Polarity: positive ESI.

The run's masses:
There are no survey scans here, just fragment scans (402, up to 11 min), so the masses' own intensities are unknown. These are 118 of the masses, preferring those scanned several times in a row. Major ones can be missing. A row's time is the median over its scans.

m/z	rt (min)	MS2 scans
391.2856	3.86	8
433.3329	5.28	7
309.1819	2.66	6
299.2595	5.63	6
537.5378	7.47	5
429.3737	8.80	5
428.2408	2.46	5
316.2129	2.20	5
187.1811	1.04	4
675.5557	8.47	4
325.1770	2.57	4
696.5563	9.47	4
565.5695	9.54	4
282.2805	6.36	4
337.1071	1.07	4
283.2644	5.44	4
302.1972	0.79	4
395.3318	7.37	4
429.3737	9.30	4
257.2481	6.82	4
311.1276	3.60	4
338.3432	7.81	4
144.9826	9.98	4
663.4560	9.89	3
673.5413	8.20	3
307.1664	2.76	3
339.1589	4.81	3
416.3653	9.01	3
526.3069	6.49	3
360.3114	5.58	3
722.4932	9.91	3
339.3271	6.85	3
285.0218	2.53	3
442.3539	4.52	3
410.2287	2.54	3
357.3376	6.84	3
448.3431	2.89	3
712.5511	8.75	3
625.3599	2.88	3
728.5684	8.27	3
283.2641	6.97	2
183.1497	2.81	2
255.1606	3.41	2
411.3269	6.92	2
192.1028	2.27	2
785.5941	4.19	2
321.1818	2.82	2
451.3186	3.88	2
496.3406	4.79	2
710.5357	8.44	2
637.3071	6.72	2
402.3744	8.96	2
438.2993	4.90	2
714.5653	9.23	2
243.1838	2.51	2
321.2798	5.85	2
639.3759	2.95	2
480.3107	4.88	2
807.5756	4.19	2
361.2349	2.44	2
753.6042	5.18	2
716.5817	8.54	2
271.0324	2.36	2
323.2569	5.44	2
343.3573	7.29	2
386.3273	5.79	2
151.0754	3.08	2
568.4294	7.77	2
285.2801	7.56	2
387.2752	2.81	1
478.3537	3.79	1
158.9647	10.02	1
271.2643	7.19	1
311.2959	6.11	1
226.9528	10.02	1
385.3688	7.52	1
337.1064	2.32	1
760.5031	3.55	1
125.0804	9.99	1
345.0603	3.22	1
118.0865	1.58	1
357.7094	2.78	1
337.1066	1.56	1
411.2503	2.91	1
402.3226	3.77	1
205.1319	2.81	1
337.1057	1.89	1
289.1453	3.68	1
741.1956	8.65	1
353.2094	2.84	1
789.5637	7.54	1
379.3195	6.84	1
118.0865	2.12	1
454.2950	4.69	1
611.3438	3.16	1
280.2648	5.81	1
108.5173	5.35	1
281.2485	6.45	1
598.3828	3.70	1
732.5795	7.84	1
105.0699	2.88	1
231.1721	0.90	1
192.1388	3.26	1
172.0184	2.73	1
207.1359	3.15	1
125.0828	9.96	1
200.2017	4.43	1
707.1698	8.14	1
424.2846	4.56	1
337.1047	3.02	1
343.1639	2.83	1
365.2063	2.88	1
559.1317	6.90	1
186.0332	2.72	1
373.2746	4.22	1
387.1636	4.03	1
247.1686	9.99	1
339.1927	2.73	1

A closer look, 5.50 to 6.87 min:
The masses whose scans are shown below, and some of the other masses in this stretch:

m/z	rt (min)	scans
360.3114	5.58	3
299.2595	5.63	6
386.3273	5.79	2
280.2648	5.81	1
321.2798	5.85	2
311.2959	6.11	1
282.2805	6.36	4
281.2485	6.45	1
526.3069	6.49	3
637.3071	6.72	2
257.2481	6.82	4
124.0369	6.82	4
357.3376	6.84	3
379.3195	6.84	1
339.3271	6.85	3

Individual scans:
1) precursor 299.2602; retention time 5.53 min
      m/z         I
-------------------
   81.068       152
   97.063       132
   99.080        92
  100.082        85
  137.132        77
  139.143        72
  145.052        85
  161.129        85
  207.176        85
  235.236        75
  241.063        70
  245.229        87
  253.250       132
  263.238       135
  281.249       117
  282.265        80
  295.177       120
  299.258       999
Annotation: The ion is C18H35O3+. A better scan would help confirm this.

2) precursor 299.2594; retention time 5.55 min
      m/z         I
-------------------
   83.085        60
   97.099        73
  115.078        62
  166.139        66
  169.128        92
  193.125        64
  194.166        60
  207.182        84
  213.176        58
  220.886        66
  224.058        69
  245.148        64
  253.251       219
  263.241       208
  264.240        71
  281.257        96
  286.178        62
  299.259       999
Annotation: Best ion formula, uncertain: C18H35O3+.

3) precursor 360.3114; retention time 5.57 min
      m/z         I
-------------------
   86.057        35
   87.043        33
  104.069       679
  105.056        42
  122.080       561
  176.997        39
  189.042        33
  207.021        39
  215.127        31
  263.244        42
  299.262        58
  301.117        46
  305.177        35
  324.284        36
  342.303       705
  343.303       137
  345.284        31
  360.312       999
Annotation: C20H42NO4+; most likely C20H41NO4 as [M+H]+. No structure assigned. A better scan would help confirm this.
Peak assignments: 360.312: precursor; 122.080: C4H12NO3+; 104.069: C4H10NO2+; 87.043: C4H7O2+

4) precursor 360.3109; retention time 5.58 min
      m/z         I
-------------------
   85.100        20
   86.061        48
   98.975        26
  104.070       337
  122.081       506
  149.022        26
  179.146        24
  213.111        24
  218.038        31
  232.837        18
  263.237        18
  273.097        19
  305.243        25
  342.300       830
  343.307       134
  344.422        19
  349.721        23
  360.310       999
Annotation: C20H42NO4+; most likely C20H41NO4 as [M+H]+. No structure assigned.
Peak assignments: 360.310: precursor; 342.300: C20H40NO3+ (H2O lost); 122.081: C4H12NO3+; 104.070: C4H10NO2+; 86.061: C4H8NO+
Candidates for C20H41NO4 [M+H]+, with the chance of each: 0.43 [2-amino-3-hydroxy-2-(hydroxymethyl)propyl] hexadecanoate, CCCCCCCCCCCCCCCC(=O)OCC(N)(CO)CO; 0.27 [bis(2-hydroxyethyl)amino] hexadecanoate, CCCCCCCCCCCCCCCC(=O)ON(CCO)CCO; 0.30 something else

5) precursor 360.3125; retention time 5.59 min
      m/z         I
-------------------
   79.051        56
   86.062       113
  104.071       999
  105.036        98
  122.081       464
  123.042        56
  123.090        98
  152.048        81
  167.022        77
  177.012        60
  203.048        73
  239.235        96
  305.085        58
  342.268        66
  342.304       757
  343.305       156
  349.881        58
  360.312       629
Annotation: C20H42NO4+; most likely C20H41NO4 as [M+H]+. No structure assigned. A better scan would help confirm this.
Peak assignments: 360.312: precursor; 122.081: C4H12NO3+; 104.071: C4H10NO2+

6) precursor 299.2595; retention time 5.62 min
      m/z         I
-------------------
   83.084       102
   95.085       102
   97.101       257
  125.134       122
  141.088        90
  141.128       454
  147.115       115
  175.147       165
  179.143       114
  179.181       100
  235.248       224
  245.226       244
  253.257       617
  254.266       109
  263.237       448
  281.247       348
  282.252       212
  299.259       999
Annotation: The ion is C18H35O3+. A better scan would help confirm this.

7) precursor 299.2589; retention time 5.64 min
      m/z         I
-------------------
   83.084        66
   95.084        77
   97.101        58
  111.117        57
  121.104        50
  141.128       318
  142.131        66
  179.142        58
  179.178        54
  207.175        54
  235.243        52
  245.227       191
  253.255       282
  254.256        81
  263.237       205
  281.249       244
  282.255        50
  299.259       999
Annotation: C18H35O3+; most likely C18H34O3 as [M+H]+. No structure assigned.
Peak assignments: 299.259: precursor; 281.249: C18H33O2+ (H2O lost); 263.237: C18H31O+ (2 H2O lost); 245.227: C18H29+ (3 H2O lost); 179.178: C13H23+ (C5H12O3 lost); 141.128: C9H17O+ (C9H18O2 lost); 111.117: C8H15+ (C10H20O3 lost); 97.101: C7H13+; 95.084: C7H11+; 83.084: C6H11+
Candidates for C18H34O3 [M+H]+, with the chance of each: 0.26 10-Oxooctadecanoic acid, CCCCCCCCC(=O)CCCCCCCCC(=O)O; 0.05 FA 18:1+1O, CCCCCCCCC1OC1CCCCCCCC(=O)O; 0.69 something else

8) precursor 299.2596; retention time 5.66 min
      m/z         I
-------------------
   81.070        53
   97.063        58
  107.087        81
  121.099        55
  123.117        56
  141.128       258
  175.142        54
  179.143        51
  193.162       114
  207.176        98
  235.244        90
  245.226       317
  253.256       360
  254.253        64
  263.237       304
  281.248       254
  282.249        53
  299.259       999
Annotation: The ion is C18H35O3+. A better scan would help confirm this.
Peak assignments: 299.259: precursor; 281.248: C18H33O2+ (H2O lost); 263.237: C18H31O+ (2 H2O lost); 245.226: C18H29+ (3 H2O lost); 141.128: C9H17O+ (C9H18O2 lost); 123.117: C9H15+ (C9H20O3 lost); 81.070: C6H9+

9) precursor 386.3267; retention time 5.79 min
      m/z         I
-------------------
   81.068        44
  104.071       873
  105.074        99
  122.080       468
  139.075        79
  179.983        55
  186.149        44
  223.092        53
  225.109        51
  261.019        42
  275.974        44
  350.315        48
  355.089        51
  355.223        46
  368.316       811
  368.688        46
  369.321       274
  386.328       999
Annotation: Best ion formula, uncertain: C22H44NO4+. A better scan would help confirm this.
Peak assignments: 386.328: precursor; 368.316: C22H42NO3+ (H2O lost); 186.149: C10H20NO2+; 139.075: C8H11O2+; 122.080: C4H12NO3+; 104.071: C4H10NO2+

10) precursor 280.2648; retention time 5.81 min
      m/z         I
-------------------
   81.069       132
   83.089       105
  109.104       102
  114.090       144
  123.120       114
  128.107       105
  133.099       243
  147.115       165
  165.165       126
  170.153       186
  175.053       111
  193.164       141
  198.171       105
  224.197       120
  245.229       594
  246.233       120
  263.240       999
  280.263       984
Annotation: Best ion formula, uncertain: C18H34NO+.

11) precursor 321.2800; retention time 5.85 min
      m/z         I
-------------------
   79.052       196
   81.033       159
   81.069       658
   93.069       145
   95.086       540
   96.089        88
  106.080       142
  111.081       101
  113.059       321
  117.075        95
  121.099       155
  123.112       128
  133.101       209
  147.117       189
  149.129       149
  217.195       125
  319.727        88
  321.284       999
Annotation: Candidate ion formulas, none certain: C21H37O2+, score 0.69. If right, neutral C21H36O2, [M+H]+. Under C21H37O2+: fragment formulas: 217.195 C16H25+, 147.117 C11H15+, 133.101 C10H13+, 113.059 C6H9O2+, 111.081 C7H11O+, 95.086 C7H11+, 93.069 C7H9+, 81.069 C6H9+, 81.033 C5H5O+.

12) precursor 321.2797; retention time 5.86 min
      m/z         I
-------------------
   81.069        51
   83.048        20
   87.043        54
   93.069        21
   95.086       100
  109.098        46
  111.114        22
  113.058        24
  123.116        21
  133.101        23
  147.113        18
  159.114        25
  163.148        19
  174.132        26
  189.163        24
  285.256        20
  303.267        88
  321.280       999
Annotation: C21H37O2+; most likely C21H36O2 as [M+H]+. No structure assigned.
Peak assignments: 321.280: precursor; 303.267: C21H35O+ (H2O lost); 285.256: C21H33+ (2 H2O lost); 189.163: C14H21+ (C7H16O2 lost); 163.148: C12H19+ (C9H18O2 lost); 133.101: C10H13+ (C11H24O2 lost); 123.116: C9H15+ (C12H22O2 lost); 95.086: C7H11+; 93.069: C7H9+; 87.043: C4H7O2+; 81.069: C6H9+
Candidates for C21H36O2 [M+H]+, with the chance of each: 0.28 pregnanediol, CC(O)C1CCC2C3CCC4CC(O)CCC4(C)C3CCC12C; 0.07 4-hexadec-7-enyl-2-methyl-2H-furan-5-one, CCCCCCCCC=CCCCCCCC1=CC(C)OC1=O; 0.04 1-hydroxyhenicosa-2,5,12-trien-4-one, CCCCCCCCC=CCCCCCC=CC(=O)C=CCO; 0.61 something else

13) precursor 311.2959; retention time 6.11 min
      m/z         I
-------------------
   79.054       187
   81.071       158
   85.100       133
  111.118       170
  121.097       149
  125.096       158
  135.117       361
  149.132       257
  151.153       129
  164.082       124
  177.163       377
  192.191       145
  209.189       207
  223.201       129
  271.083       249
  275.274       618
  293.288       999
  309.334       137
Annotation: Best ion formula, uncertain: C20H39O2+.

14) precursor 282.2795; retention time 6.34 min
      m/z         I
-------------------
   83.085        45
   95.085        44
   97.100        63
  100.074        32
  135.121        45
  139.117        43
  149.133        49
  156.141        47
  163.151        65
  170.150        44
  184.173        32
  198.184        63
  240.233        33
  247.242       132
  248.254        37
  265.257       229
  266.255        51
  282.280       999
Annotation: The ion is C18H36NO+.

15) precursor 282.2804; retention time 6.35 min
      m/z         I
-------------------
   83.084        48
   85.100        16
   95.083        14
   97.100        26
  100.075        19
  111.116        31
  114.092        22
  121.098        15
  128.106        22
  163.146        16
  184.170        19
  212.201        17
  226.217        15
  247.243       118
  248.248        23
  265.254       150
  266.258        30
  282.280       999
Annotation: A weak lead: FA 18:1 amide, C18H35NO, [M+H]+.
Peak assignments: 282.280: precursor; 265.254: C18H33O+ (NH3 lost); 247.243: C18H31+ (H2O + NH3 lost); 226.217: C14H28NO+ (C4H8 lost); 212.201: C13H26NO+ (C5H10 lost); 184.170: C11H22NO+ (C7H14 lost); 128.106: C7H14NO+ (C11H22 lost); 114.092: C6H12NO+ (C12H24 lost); 111.116: C8H15+ (C10H21NO lost); 100.075: C5H10NO+ (C13H26 lost); 97.100: C7H13+ (C11H23NO lost)

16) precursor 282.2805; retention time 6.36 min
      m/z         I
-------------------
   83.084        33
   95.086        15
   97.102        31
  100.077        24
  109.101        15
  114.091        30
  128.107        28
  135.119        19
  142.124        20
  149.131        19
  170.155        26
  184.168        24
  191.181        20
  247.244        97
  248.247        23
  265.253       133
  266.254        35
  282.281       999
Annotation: A weak lead: FA 18:1 amide, C18H35NO, [M+H]+.
Peak assignments: 282.281: precursor; 265.253: C18H33O+ (NH3 lost); 184.168: C11H22NO+ (C7H14 lost); 142.124: C8H16NO+ (C10H20 lost); 128.107: C7H14NO+ (C11H22 lost); 114.091: C6H12NO+ (C12H24 lost); 109.101: C8H13+ (C10H23NO lost); 97.102: C7H13+ (C11H23NO lost); 95.086: C7H11+ (C11H25NO lost); 83.084: C6H11+ (C12H25NO lost)

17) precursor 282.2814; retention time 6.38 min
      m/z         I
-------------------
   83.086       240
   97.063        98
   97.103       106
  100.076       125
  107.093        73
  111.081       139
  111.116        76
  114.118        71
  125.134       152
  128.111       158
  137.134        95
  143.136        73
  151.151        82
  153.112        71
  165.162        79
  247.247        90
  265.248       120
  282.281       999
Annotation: Small ions: 111.081 C7H11O+, 100.076 C5H10NO+, 83.086 C6H11+.

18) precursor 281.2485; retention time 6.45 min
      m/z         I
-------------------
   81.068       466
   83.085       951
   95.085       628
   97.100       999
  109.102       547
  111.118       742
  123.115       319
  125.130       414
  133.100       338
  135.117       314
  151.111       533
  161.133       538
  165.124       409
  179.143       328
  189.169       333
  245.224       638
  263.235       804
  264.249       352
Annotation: The ion is C18H33O2+. A better scan would help confirm this.

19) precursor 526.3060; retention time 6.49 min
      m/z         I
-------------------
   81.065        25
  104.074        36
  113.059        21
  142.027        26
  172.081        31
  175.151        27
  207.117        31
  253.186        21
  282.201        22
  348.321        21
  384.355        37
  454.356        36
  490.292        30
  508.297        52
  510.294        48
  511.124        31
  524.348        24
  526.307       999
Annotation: Neutral losses: H2O to 508.297.

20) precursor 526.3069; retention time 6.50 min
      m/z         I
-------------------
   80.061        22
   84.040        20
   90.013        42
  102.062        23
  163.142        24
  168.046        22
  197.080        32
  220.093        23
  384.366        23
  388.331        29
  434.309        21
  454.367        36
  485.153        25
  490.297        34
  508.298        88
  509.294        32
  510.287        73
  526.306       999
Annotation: Neutral losses: H2O to 508.298.

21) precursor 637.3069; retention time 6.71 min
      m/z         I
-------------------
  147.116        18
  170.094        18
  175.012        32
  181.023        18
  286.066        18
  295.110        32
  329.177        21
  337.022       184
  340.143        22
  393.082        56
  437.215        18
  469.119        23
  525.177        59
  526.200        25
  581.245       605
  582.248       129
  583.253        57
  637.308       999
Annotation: C33H51O8P2+; most likely C33H50O8P2 as [M+H]+. No structure assigned. A better scan would help confirm this.
Peak assignments: 637.308: precursor; 581.245: C29H43O8P2+ (C4H8 lost); 525.177: C25H35O8P2+ (C8H16 lost); 337.022: C11H15O8P2+
Candidates for C33H50O8P2 [M+H]+, with the chance of each: 0.35 CC(C)(C)c1ccc(OP2(=O)OCC3(CO2)COP(=O)(Oc2ccc(C(C)(C)C)cc2C(C)(C)C)OC3)c(C(C)(C)C)c1; 0.65 something else

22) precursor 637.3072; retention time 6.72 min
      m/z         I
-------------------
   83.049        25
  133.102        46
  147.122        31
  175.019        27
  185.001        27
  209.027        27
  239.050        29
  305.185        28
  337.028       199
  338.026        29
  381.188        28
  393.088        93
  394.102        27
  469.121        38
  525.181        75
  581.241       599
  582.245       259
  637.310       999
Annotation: Neutral losses: C4H8 to 581.241. Small ions: 133.102 C10H13+.

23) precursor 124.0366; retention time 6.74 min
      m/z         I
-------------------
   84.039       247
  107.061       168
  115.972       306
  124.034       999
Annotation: Best ion formula, uncertain: C4H7NNaO2+. A better scan would help confirm this.

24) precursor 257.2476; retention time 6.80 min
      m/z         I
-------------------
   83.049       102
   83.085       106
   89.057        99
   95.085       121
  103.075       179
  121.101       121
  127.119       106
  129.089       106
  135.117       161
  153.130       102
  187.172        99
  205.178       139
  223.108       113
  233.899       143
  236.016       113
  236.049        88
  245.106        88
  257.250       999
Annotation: Small ions: 83.085 C6H11+.

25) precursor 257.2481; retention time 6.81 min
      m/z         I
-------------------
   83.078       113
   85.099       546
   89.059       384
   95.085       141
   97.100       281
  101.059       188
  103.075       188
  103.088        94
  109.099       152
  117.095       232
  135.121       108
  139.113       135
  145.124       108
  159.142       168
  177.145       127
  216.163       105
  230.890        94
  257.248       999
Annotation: The ion is C16H33O2+.

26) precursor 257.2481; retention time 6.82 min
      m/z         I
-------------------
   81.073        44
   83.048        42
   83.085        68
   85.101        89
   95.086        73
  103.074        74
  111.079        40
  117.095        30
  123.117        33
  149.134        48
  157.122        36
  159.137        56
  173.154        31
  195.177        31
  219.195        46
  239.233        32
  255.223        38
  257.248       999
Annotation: The ion is C16H33O2+.

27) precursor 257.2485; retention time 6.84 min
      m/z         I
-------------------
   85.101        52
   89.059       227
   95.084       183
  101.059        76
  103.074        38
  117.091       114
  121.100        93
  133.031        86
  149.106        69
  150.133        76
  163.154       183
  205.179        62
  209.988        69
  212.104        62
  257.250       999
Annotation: Small ions: 117.091 C6H13O2+, 89.059 C4H9O2+, 85.101 C6H13+.

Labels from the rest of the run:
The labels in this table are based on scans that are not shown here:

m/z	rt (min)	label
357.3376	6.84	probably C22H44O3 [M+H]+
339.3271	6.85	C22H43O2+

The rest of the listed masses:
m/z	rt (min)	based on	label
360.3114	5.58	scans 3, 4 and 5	probably C20H41NO4 [M+H]+
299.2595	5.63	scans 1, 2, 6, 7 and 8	probably C18H34O3 [M+H]+
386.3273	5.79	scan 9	tentatively C22H44NO4+
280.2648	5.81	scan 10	tentatively C18H34NO+
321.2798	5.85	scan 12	probably C21H36O2 [M+H]+
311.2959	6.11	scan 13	tentatively C20H39O2+
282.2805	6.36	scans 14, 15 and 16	tentatively FA 18:1 amide, C18H35NO [M+H]+, usually a lab contaminant
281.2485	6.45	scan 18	probably C18H33O2+
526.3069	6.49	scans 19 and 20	unlabelled
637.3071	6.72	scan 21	probably C33H50O8P2 [M+H]+
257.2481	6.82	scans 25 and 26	probably C16H33O2+
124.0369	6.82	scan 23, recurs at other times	tentatively C4H7NNaO2+ (perhaps background, or a peak's tail)
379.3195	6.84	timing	probably [M+Na]+ of the molecule that gives 357.3376 (C22H44O3)

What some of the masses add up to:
- At 6.84 min, 2 masses probably come from one molecule, C22H44O3: 357.3376 [M+H]+ and 379.3195 [M+Na]+.